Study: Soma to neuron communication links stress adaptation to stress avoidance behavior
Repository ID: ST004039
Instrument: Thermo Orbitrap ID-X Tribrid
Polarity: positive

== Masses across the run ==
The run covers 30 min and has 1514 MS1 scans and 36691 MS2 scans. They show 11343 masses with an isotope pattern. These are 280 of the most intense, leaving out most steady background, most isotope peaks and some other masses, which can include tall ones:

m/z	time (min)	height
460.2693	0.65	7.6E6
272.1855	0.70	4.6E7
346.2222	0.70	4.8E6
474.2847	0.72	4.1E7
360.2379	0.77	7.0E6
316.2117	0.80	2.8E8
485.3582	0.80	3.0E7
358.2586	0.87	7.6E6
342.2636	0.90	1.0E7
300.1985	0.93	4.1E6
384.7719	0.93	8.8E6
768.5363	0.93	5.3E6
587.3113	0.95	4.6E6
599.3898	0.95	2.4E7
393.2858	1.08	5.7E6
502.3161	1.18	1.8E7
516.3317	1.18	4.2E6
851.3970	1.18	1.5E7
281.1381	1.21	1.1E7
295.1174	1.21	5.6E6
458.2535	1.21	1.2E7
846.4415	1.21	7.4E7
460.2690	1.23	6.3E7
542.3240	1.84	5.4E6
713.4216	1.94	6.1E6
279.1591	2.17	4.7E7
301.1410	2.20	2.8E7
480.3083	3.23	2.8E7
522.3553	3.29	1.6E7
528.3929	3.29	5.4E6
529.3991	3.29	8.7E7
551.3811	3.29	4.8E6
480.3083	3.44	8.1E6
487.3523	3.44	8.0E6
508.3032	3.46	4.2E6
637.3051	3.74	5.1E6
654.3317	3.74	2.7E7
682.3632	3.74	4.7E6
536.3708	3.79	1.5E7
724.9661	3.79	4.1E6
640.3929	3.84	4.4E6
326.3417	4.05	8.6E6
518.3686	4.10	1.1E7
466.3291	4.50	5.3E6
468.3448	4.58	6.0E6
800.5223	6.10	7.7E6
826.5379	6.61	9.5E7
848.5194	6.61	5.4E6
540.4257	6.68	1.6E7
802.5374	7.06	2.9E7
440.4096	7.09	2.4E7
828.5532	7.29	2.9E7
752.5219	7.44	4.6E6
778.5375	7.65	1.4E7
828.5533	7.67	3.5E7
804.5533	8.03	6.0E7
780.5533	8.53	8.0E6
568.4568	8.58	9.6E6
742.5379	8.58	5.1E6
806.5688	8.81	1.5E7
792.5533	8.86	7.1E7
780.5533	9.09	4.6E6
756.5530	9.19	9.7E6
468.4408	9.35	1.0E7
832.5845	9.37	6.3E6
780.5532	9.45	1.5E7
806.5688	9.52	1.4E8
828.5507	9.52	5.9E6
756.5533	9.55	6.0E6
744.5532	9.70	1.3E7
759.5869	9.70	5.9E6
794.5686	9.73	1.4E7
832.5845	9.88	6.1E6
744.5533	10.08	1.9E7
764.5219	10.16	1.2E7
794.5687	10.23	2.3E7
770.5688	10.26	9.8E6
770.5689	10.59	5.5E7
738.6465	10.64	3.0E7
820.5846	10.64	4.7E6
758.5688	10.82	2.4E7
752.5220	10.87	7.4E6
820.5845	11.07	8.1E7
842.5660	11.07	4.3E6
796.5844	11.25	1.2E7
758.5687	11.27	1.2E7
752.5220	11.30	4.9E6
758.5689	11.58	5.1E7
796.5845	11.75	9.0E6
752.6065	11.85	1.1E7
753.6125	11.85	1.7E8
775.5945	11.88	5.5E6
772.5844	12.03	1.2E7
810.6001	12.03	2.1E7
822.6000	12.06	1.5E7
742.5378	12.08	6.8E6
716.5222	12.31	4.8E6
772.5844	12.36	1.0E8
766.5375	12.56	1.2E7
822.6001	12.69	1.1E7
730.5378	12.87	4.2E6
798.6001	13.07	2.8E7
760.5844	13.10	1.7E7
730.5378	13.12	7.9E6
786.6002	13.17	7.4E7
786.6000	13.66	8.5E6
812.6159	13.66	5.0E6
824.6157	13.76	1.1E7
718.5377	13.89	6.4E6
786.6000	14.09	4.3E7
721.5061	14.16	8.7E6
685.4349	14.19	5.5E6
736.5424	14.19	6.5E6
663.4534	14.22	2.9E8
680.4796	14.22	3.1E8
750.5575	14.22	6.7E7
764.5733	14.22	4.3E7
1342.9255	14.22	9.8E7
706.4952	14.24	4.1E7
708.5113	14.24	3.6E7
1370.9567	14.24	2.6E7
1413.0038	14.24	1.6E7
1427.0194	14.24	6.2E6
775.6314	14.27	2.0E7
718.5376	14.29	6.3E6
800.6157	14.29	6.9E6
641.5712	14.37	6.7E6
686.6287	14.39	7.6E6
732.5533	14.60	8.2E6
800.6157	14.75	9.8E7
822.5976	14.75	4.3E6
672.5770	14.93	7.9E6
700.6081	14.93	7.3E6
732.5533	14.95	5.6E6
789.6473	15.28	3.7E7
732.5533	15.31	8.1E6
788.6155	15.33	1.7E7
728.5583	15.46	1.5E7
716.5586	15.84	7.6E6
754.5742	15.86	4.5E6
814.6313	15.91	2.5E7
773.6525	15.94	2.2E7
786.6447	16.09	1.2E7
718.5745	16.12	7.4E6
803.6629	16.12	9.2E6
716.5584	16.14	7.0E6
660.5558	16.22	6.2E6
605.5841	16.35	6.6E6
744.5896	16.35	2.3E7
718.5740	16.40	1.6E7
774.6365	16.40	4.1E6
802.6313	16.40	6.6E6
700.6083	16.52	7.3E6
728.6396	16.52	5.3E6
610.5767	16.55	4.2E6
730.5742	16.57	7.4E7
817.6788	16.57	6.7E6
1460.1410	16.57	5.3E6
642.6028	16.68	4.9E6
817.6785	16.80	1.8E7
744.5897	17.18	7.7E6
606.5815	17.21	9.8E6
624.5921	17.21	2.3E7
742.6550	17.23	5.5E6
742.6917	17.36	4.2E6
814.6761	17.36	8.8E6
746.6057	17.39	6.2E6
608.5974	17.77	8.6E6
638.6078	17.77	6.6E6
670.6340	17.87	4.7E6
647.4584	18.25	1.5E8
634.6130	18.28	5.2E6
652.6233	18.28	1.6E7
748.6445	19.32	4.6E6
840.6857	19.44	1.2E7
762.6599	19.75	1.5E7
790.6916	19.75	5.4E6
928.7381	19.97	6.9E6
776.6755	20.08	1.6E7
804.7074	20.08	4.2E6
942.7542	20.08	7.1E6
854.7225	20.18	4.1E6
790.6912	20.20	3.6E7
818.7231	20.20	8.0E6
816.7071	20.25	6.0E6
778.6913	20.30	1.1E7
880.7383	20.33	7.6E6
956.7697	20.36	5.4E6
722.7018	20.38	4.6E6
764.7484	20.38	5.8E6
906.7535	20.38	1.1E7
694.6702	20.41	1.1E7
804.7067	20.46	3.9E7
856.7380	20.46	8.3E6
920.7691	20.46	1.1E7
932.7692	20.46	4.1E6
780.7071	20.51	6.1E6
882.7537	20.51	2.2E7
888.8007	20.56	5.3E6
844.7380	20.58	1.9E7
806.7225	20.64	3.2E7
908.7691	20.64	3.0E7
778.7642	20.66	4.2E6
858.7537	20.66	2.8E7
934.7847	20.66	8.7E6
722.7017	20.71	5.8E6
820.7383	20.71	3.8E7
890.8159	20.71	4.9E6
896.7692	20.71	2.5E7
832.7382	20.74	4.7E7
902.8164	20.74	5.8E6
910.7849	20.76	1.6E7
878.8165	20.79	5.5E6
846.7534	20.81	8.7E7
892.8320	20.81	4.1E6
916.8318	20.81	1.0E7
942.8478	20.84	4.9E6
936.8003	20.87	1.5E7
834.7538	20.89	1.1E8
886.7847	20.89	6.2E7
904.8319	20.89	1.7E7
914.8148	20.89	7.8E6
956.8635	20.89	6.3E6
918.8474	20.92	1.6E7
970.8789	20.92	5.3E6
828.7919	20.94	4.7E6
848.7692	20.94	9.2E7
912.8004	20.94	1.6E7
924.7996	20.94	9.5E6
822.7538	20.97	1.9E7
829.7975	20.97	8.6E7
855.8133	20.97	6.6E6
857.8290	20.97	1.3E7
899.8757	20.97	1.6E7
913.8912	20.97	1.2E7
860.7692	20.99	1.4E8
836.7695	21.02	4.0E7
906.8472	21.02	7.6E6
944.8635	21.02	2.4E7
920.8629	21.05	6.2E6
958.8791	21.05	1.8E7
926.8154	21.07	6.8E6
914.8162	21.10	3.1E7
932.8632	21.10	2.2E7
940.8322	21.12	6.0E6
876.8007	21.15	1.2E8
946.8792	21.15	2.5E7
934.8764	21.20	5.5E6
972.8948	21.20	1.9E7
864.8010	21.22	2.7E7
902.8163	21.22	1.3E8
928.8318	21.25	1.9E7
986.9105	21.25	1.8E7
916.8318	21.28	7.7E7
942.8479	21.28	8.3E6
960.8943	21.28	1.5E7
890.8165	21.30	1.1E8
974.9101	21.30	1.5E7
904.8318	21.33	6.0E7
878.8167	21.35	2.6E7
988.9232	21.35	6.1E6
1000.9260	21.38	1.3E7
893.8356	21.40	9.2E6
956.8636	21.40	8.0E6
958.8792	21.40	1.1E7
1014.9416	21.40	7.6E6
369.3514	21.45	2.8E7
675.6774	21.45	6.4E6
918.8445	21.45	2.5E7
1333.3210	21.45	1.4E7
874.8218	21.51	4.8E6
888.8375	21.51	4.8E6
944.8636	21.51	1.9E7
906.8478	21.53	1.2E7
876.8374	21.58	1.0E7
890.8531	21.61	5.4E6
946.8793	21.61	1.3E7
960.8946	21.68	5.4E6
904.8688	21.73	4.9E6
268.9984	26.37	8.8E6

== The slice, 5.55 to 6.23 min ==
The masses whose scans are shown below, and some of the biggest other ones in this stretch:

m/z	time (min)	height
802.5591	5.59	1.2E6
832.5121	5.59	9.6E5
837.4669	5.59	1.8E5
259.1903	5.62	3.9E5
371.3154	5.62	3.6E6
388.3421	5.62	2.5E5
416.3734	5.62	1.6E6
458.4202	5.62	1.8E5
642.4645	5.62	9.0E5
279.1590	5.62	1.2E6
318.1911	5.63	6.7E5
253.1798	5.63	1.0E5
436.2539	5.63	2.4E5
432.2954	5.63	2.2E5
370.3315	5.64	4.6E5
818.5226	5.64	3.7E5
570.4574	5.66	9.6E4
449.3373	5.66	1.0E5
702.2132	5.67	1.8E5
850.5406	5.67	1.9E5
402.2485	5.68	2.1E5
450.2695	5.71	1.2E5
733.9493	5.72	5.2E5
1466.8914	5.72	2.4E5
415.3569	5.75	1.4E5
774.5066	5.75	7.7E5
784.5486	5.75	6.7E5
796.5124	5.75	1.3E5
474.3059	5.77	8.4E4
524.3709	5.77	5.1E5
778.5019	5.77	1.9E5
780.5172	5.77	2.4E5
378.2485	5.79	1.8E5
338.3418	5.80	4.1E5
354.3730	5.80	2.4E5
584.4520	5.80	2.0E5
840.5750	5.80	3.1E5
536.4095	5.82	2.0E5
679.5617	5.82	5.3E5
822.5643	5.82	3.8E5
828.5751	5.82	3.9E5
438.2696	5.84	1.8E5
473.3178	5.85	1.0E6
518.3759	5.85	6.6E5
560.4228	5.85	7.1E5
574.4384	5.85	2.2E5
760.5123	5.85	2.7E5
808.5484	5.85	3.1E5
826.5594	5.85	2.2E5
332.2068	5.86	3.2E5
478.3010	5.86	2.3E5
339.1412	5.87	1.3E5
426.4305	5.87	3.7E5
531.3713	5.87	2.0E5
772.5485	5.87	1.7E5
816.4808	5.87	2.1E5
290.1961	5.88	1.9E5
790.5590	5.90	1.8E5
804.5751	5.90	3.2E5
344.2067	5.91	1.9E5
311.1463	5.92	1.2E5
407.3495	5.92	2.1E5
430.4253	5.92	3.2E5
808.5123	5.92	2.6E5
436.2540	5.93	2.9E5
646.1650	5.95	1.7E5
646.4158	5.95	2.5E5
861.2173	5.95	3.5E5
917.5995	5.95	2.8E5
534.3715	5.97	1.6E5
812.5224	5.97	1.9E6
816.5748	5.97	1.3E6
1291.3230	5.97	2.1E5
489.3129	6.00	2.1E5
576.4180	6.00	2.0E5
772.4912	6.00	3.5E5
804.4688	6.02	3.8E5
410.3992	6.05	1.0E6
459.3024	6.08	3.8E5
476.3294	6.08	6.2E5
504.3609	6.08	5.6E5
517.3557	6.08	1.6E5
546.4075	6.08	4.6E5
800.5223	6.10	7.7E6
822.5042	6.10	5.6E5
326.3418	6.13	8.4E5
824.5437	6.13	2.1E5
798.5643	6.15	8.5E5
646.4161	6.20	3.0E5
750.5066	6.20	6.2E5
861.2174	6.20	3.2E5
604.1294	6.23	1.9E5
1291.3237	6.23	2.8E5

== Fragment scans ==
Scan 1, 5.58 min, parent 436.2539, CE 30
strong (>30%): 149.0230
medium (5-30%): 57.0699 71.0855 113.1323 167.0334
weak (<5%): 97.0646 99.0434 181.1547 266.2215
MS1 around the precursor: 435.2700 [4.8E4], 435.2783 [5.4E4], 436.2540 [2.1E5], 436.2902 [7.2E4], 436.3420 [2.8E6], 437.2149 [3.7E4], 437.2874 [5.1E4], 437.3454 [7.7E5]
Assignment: By mass alone: 113.1323 C8H17+, 71.0855 C5H11+, 57.0699 C4H9+. The spectrum may be mixed.

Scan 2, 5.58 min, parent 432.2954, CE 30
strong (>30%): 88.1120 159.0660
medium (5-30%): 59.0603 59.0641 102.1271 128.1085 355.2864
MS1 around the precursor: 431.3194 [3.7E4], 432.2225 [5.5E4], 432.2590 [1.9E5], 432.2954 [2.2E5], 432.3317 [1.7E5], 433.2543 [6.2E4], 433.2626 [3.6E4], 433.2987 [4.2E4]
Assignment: Tentative composition C22H42NO7+. A better scan would help confirm this. The spectrum may be mixed.

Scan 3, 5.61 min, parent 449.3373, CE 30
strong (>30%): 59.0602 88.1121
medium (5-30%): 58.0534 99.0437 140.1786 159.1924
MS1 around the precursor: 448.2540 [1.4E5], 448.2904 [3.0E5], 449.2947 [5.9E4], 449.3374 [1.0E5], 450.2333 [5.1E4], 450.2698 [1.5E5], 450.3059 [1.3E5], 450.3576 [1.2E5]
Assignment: Tentative composition C26H45N2O4+. A better scan would help confirm this. The spectrum may be mixed.
Fragment ions: 59.0602 = C2H7N2+; 88.1121 = C5H14N+; 99.0437 = C5H7O2+

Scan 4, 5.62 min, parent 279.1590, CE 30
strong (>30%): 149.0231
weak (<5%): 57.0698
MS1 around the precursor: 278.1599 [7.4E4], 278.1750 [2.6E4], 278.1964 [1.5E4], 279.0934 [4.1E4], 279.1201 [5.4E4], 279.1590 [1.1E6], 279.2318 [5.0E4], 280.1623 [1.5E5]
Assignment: Ion C16H23O4+, likely [M+H]+ of C16H22O4; structure open. Likely class: Benzene and substituted derivatives.
Fragment ions: 57.0698 = C4H9+; 149.0231 = C8H5O3+
Candidates for C16H22O4 [M+H]+, with the chance of each: Dibutyl phthalate, CCCCOC(=O)c1ccccc1C(=O)OCCCC, p=0.26; Diisobutyl phthalate, CC(C)COC(=O)c1ccccc1C(=O)OCC(C)C, p=0.08; Octyl hydrogen phthalate, CCCCCCCCOC(=O)c1ccccc1C(=O)O, p=0.04; none of these, p=0.62

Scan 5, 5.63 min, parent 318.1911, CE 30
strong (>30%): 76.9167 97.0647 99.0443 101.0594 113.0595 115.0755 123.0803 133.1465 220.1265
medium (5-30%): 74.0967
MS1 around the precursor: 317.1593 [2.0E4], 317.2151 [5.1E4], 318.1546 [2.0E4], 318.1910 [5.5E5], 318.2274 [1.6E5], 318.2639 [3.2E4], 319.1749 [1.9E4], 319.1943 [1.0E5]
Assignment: Tentative composition C15H28NO6+.
Fragment ions: 97.0647 = C6H9O+; 99.0443 = C5H7O2+; 101.0594 = C5H9O2+; 113.0595 = C6H9O2+; 115.0755 = C6H11O2+; 123.0803 = C8H11O+

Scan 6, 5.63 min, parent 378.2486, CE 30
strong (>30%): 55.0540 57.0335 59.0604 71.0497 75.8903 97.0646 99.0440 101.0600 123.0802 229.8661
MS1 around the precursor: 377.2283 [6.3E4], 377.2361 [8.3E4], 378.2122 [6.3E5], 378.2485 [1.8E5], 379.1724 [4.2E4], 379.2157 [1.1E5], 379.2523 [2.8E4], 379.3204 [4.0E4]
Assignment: Ion formula C18H36NO7+; adduct and structure open. A better scan would help confirm this. The spectrum may be mixed.
Fragment ions: 55.0540 = C4H7+; 57.0335 = C3H5O+; 71.0497 = C4H7O+; 97.0646 = C6H9O+; 99.0440 = C5H7O2+; 101.0600 = C5H9O2+; 123.0802 = C8H11O+

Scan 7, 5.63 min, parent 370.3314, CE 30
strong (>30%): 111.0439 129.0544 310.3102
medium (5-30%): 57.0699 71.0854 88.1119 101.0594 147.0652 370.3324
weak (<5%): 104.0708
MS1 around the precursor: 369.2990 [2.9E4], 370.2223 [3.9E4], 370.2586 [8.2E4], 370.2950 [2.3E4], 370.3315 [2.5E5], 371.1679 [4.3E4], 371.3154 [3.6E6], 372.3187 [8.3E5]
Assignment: Ion formula C22H44NO3+; adduct and structure open. Likely class: Fatty Acyls.
Fragment ions: 57.0699 = C4H9+; 71.0854 = C5H11+; 88.1119 = C5H14N+; 101.0594 = C5H9O2+; 104.0708 = C4H10NO2+; 111.0439 = C6H7O2+; 129.0544 = C6H9O3+; 310.3102 = C20H40NO+; 370.3324 = precursor

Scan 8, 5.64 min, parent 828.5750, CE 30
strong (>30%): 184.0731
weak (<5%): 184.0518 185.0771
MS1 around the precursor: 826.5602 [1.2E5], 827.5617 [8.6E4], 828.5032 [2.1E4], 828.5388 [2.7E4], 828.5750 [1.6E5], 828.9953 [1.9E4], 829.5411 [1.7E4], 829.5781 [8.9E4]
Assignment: Tentative composition C45H83NO10P+. This ion alone may not settle the call.
Fragment ions: 184.0731 = C5H15NO4P+

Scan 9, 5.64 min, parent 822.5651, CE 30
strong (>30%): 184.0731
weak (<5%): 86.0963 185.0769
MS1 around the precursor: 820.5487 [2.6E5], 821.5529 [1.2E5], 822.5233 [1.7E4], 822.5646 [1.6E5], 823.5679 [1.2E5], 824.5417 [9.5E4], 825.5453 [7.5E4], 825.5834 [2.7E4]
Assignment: Probably PC 38:6;O, C46H80NO9P, as [M+H]+.
Fragment ions: 184.0731 = C5H15NO4P+

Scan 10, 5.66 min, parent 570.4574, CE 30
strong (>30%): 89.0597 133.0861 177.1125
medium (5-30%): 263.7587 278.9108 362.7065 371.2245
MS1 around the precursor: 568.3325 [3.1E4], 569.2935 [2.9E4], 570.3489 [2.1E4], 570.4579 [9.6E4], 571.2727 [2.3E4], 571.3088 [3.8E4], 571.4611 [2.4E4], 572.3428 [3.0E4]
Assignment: Ion C29H64NO9+, likely [M+NH4]+ of C29H60O9; structure open. Likely class: Organooxygen compounds.
Fragment ions: 89.0597 = C4H9O2+; 133.0861 = C6H13O3+; 177.1125 = C8H17O4+
Candidates for C29H60O9 [M+NH4]+, with the chance of each: CCCCCCCCCCCC(C)OCCOCCOCCOCCOCCOCCOCCOCCO, p=0.26; CCCCCCCCCCCCCOCCOCCOCCOCCOCCOCCOCCOCCO, p=0.14; CCCCCCCCCCC(CC)OCCOCCOCCOCCOCCOCCOCCOCCO (in silico), p=0.04; CCCCCCC(CCCCCC)OCCOCCOCCOCCOCCOCCOCCOCCO (in silico), p=0.03; none of these, p=0.53

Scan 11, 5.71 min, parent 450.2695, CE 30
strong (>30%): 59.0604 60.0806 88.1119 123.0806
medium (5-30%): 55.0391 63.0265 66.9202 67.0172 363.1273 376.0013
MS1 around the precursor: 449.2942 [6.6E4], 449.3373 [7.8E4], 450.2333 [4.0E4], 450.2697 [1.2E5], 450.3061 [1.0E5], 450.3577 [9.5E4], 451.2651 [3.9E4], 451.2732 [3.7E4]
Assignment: By mass alone: 123.0806 C8H11O+, 88.1119 C5H14N+, 60.0806 C3H10N+, 59.0604 C2H7N2+. The spectrum may be mixed.

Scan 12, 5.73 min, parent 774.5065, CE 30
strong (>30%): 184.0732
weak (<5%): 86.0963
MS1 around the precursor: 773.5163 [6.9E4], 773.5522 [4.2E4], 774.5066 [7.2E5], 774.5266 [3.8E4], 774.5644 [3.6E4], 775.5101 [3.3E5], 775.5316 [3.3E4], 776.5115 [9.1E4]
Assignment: Ion C44H73NO8P+, likely [M+H]+ of C44H72NO8P; structure open. Likely class: Glycerophospholipids.
Fragment ions: 184.0732 = C5H15NO4P+

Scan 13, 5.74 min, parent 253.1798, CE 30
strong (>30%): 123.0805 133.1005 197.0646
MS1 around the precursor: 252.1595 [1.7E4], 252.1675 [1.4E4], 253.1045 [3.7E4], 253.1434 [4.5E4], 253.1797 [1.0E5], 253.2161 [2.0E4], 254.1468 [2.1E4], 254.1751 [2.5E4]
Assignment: Ion formula C15H25O3+; adduct and structure open.
Fragment ions: 123.0805 = C8H11O+; 133.1005 = C10H13+

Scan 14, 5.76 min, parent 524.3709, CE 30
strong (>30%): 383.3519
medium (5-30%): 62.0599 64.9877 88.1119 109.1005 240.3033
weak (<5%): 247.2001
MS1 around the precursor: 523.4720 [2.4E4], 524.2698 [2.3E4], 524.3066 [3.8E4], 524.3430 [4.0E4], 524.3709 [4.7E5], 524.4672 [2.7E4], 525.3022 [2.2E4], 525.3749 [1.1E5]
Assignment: Fragments are those of a lysophosphatidylethanolamine. Mass fits LPE 21:0, C26H54NO7P, as [M+H]+.
Fragment ions: 62.0599 = C2H8NO+; 88.1119 = C5H14N+; 109.1005 = C8H13+; 383.3519 = C24H47O3+

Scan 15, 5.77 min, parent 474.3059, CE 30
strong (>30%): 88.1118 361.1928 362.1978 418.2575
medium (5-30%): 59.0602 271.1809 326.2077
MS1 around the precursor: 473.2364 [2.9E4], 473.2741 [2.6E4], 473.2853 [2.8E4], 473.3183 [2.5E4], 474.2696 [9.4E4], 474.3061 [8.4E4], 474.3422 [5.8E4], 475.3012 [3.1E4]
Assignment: By mass alone: 88.1118 C5H14N+, 59.0602 C2H7N2+. The spectrum may be mixed.

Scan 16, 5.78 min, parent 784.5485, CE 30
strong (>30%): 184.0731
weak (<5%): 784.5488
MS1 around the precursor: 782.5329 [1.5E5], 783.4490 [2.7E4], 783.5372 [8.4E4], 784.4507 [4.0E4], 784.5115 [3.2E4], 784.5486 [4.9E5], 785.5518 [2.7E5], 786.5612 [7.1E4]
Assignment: Tentative composition C43H79NO9P+.
Fragment ions: 184.0731 = C5H15NO4P+; 784.5488 = precursor

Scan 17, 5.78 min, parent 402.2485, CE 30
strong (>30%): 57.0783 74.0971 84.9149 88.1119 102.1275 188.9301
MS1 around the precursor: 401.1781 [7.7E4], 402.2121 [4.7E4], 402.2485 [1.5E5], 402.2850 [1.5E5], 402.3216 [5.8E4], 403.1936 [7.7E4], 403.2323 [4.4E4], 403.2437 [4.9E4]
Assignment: Tentative composition C20H36NO7+. A better scan would help confirm this. The spectrum may be mixed.
Fragment ions: 74.0971 = C4H12N+; 88.1119 = C5H14N+; 102.1275 = C6H16N+

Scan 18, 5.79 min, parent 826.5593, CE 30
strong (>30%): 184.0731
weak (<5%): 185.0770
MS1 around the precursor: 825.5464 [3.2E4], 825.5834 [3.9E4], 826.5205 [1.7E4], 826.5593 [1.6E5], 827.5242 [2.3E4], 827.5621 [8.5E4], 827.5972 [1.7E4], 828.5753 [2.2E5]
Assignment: Tentative composition C45H81NO10P+. Likely class: Glycerophospholipids.
Fragment ions: 184.0731 = C5H15NO4P+
Candidates for C45H80NO10P [M+H]+, with the chance of each: CCCCCCCCCCCCCCCCC(=O)OCC(COP(=O)([O-])OCC[N+](C)(C)C)OC(=O)CCCC=CCC1C=CC(=O)C1C=CC(O)CCCCC, p=0.13; CCCCCCCCCCCCCCCCC(=O)OC(COC(=O)CCCC=CCC1C=CC(=O)C1C=CC(O)CCCCC)COP(=O)([O-])OCC[N+](C)(C)C, p=0.07; none of these, p=0.80

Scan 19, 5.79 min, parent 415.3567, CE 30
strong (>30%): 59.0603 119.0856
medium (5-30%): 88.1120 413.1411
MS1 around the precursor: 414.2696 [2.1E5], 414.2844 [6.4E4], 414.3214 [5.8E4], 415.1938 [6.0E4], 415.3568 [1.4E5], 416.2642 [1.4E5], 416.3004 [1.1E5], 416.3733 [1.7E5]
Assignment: Tentative composition C28H47O2+. A better scan would help confirm this. The spectrum may be mixed.
Fragment ions: 119.0856 = C9H11+
Candidates for C28H46O2 [M+H]+, with the chance of each: Cholesterol Formate, CC(C)CCCC(C)C1CCC2C3CC=C4CC(OC=O)CCC4(C)C3CCC12C, p=0.29; 24-methylene-cholest-5-en-3beta,19-diol, C=C(CCC(C)C1CCC2C3CC=C4CC(O)CCC4(CO)C3CCC12C)C(C)C, p=0.05; CC(=CCC1=CC(=O)C(C)=C(C)C1=O)CCCC(C)CCCC(C)CCCC(C)C, p=0.04; CC(CCC1(C(C)C)CO1)C1CCC2C3CC=C4CC(O)CCC4(C)C3CCC12C, p=0.03; none of these, p=0.59

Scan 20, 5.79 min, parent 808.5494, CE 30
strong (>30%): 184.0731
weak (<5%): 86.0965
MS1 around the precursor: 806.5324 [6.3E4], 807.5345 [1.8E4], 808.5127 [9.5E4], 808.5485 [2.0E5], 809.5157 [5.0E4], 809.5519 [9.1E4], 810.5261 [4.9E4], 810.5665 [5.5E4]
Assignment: Tentative composition C45H79NO9P+.
Fragment ions: 86.0965 = C5H12N+; 184.0731 = C5H15NO4P+

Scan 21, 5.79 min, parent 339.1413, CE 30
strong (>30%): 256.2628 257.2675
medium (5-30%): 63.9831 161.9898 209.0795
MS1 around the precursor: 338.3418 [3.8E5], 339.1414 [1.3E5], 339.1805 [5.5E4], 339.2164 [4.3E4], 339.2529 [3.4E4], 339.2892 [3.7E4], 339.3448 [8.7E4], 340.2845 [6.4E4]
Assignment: Ion formula C15H24NaO7+; adduct and structure open. This ion alone may not settle the call. The spectrum may be mixed.

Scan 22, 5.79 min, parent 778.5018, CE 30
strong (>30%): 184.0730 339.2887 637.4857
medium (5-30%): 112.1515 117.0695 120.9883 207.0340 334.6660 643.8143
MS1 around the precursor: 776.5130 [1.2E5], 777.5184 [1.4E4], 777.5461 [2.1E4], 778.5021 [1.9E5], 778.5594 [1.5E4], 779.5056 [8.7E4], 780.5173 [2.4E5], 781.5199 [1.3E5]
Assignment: Tentative composition C43H73NO9P+. This ion alone may not settle the call.
Fragment ions: 117.0695 = C9H9+; 184.0730 = C5H15NO4P+; 339.2887 = C21H39O3+

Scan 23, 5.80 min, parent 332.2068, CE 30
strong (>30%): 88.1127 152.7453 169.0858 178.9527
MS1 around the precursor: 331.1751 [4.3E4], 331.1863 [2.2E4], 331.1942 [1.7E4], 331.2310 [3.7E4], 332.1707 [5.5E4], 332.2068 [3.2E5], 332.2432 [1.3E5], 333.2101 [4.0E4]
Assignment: Tentative composition C16H30NO6+. A better scan would help confirm this.
Fragment ions: 88.1127 = C5H14N+; 169.0858 = C9H13O3+

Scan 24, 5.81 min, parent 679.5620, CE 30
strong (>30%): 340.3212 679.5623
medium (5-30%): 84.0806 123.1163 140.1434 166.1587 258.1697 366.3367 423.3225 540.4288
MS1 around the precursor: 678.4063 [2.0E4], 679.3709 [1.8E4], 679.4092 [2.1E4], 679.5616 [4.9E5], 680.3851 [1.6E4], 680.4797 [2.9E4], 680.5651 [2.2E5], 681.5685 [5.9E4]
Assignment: Ion C40H75N2O6+, likely [M+H]+ of C40H74N2O6; structure open.
Fragment ions: 84.0806 = C5H10N+; 123.1163 = C9H15+; 140.1434 = C9H18N+; 166.1587 = C11H20N+; 258.1697 = C13H24NO4+; 340.3212 = C21H42NO2+; 366.3367 = C23H44NO2+; 679.5623 = precursor

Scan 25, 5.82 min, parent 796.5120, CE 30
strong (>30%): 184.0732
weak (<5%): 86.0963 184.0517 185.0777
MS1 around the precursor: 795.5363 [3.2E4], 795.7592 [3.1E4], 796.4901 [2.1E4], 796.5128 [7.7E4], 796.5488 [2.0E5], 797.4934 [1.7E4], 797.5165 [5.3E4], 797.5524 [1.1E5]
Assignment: Probably PS 37:5, C43H74NO10P, as [M+H]+. The spectrum may be mixed.
Fragment ions: 184.0732 = C5H15NO4P+

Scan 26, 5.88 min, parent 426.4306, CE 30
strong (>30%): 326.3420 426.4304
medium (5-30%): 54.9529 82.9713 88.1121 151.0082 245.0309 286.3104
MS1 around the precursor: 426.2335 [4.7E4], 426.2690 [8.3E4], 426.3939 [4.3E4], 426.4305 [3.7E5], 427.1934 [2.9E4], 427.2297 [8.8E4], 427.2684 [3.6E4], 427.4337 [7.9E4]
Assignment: Tentative composition C27H56NO2+.
Fragment ions: 88.1121 = C5H14N+; 286.3104 = C18H40NO+; 326.3420 = C21H44NO+; 426.4304 = precursor

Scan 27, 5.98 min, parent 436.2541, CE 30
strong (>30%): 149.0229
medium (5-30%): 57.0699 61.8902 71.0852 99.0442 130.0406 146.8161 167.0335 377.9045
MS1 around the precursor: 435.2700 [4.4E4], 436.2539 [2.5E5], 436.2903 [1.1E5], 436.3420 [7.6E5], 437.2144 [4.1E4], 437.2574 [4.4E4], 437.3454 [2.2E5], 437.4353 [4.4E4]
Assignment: By mass alone: 99.0442 C5H7O2+, 71.0852 C5H11+, 57.0699 C4H9+. The spectrum may be mixed.

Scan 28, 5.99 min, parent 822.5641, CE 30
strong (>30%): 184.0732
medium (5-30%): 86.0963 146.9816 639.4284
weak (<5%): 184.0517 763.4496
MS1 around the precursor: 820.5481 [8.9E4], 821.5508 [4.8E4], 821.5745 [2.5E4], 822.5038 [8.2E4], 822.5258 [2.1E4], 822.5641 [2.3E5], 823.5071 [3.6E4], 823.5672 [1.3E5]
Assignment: A weak lead: PC 38:6;O, C46H80NO9P, [M+H]+. The call may need more than this one scan.
Fragment ions: 86.0963 = C5H12N+; 184.0732 = C5H15NO4P+

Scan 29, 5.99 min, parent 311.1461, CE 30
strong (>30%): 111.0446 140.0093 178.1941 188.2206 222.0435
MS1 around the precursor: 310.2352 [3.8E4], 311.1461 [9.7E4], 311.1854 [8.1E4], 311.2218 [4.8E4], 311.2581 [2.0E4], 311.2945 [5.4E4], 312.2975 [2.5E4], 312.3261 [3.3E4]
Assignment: Tentative composition C14H24NaO6+. This ion alone may not settle the call. Much of the strong signal is not assigned to this ion. The spectrum may be mixed.

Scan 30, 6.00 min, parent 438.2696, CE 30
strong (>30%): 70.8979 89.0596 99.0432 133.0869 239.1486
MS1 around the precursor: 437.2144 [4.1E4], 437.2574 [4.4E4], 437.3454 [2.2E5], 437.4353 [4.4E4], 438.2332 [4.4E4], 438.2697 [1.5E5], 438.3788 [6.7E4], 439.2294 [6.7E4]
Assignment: Tentative composition C20H40NO9+. A better scan would help confirm this. The spectrum may be mixed.
Fragment ions: 89.0596 = C4H9O2+; 99.0432 = C5H7O2+; 239.1486 = C10H23O6+

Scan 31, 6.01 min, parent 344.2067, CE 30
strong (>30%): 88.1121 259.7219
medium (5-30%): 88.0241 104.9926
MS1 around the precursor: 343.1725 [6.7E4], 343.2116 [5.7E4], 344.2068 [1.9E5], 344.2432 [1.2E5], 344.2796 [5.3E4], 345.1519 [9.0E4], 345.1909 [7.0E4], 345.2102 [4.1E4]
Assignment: Tentative composition C17H30NO6+. This ion alone may not settle the call. The spectrum may be mixed.
Fragment ions: 88.1121 = C5H14N+

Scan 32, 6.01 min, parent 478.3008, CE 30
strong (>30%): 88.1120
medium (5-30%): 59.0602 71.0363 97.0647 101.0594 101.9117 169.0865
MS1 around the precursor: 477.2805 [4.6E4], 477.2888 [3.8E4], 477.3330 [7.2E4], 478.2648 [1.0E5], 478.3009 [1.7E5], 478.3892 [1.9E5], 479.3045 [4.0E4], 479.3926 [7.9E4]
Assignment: By mass alone: 101.0594 C5H9O2+, 97.0647 C6H9O+, 88.1120 C5H14N+, 59.0602 C2H7N2+. The spectrum may be mixed.

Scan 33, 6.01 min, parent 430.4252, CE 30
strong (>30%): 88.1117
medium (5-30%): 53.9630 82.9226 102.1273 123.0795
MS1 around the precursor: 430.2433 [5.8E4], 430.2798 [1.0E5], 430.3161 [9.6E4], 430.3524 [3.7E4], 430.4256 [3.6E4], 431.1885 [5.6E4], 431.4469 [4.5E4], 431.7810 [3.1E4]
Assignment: Tentative composition C26H56NO3+. The spectrum may be mixed.
Fragment ions: 88.1117 = C5H14N+; 102.1273 = C6H16N+; 123.0795 = C8H11O+

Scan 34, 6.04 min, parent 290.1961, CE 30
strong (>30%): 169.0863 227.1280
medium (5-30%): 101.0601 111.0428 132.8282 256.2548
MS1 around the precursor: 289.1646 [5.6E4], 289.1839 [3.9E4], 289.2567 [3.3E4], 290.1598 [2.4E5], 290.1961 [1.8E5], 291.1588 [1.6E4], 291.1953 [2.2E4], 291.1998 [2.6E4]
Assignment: Tentative composition C14H28NO5+. Much of the strong signal is not assigned to this ion. The spectrum may be mixed.

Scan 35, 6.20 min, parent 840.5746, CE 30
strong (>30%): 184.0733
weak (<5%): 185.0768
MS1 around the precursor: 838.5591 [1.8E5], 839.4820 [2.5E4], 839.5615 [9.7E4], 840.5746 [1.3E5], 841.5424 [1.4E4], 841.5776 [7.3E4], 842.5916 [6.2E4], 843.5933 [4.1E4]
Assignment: Tentative composition C46H83NO10P+.
Fragment ions: 184.0733 = C5H15NO4P+

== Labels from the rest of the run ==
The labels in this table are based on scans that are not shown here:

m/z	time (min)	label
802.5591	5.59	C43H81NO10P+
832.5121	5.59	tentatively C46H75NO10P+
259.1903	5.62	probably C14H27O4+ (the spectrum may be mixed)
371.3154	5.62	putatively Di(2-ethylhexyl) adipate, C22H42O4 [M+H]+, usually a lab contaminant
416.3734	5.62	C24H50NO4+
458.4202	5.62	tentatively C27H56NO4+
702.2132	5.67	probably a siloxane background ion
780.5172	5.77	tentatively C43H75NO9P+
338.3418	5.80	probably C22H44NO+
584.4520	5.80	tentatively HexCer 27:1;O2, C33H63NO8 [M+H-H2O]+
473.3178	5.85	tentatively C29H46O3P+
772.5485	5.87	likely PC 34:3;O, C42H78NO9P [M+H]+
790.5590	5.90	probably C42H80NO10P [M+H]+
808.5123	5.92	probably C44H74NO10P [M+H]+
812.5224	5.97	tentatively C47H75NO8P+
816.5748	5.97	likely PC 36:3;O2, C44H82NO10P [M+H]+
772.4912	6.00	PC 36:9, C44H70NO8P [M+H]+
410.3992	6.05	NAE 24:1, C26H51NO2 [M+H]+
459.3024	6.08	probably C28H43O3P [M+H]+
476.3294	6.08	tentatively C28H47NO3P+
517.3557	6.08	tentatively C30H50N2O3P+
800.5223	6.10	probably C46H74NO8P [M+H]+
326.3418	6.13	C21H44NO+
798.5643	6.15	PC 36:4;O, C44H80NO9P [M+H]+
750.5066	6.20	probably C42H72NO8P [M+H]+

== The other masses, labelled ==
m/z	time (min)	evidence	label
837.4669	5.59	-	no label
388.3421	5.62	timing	probably [M+NH4]+ of the molecule that gives 371.3154 (putatively Di(2-ethylhexyl) adipate), usually a lab contaminant
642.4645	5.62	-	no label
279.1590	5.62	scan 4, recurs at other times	probably C16H22O4 [M+H]+ (perhaps background, or a peak's tail)
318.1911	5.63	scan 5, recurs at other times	tentatively C15H28NO6+ (perhaps background, or a peak's tail)
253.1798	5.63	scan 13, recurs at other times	C15H25O3+ (perhaps background, or a peak's tail)
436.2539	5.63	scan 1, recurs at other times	no label (perhaps background, or a peak's tail)
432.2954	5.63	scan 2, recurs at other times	tentatively C22H42NO7+ (the spectrum may be mixed) (perhaps background, or a peak's tail)
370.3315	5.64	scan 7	C22H44NO3+
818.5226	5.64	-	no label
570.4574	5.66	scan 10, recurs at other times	probably C29H60O9 [M+NH4]+ (perhaps background, or a peak's tail)
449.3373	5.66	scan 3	tentatively C26H45N2O4+ (the spectrum may be mixed)
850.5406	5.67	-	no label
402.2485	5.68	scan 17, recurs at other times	tentatively C20H36NO7+ (the spectrum may be mixed) (perhaps background, or a peak's tail)
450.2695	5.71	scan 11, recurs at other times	no label (perhaps background, or a peak's tail)
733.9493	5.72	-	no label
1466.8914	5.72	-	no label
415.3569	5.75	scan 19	tentatively C28H47O2+ (the spectrum may be mixed)
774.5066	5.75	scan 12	probably C44H72NO8P [M+H]+
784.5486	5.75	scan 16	tentatively C43H79NO9P+
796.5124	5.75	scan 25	likely PS 37:5, C43H74NO10P [M+H]+ (the spectrum may be mixed)
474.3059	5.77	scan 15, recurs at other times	no label (perhaps background, or a peak's tail)
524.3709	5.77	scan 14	LPE 21:0, C26H54NO7P [M+H]+
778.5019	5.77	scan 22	tentatively C43H73NO9P+
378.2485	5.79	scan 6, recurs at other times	probably C18H36NO7+ (the spectrum may be mixed) (perhaps background, or a peak's tail)
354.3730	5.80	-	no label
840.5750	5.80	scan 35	tentatively C46H83NO10P+
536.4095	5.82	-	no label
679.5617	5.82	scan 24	probably C40H74N2O6 [M+H]+
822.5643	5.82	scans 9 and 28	likely PC 38:6;O, C46H80NO9P [M+H]+
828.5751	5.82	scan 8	tentatively C45H83NO10P+
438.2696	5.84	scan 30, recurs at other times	tentatively C20H40NO9+ (the spectrum may be mixed) (perhaps background, or a peak's tail)
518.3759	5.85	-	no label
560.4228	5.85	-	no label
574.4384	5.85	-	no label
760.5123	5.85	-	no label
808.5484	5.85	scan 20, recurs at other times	tentatively C45H79NO9P+ (perhaps background, or a peak's tail)
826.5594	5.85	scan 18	tentatively C45H81NO10P+
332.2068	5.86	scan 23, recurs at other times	tentatively C16H30NO6+ (perhaps background, or a peak's tail)
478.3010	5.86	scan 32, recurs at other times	no label (perhaps background, or a peak's tail)
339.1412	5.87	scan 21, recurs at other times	probably C15H24NaO7+ (the spectrum may be mixed) (perhaps background, or a peak's tail)
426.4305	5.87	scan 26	tentatively C27H56NO2+
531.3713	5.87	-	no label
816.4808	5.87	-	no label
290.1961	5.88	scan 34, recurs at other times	tentatively C14H28NO5+ (the spectrum may be mixed) (perhaps background, or a peak's tail)
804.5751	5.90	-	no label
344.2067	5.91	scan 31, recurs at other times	tentatively C17H30NO6+ (the spectrum may be mixed) (perhaps background, or a peak's tail)
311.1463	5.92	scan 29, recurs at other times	tentatively C14H24NaO6+ (the spectrum may be mixed) (perhaps background, or a peak's tail)
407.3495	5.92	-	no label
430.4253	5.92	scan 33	tentatively C26H56NO3+ (the spectrum may be mixed)
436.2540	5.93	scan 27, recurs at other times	no label (perhaps background, or a peak's tail)
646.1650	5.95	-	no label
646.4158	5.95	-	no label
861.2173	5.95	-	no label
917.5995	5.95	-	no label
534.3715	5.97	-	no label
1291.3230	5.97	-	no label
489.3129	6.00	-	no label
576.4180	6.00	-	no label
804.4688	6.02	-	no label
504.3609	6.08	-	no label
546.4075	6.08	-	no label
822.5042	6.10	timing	probably [M+Na]+ of the molecule that gives 800.5223 (C46H74NO8P)
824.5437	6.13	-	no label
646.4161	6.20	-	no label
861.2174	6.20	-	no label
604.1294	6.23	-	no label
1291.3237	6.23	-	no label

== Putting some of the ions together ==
- At 5.62 min, 2 masses probably come from one molecule, putatively Di(2-ethylhexyl) adipate (C22H42O4), usually a lab contaminant: 371.3154 [M+H]+ and 388.3421 [M+NH4]+.
- At 6.10 min, 2 masses probably come from one molecule, C46H74NO8P: 800.5223 [M+H]+ and 822.5042 [M+Na]+.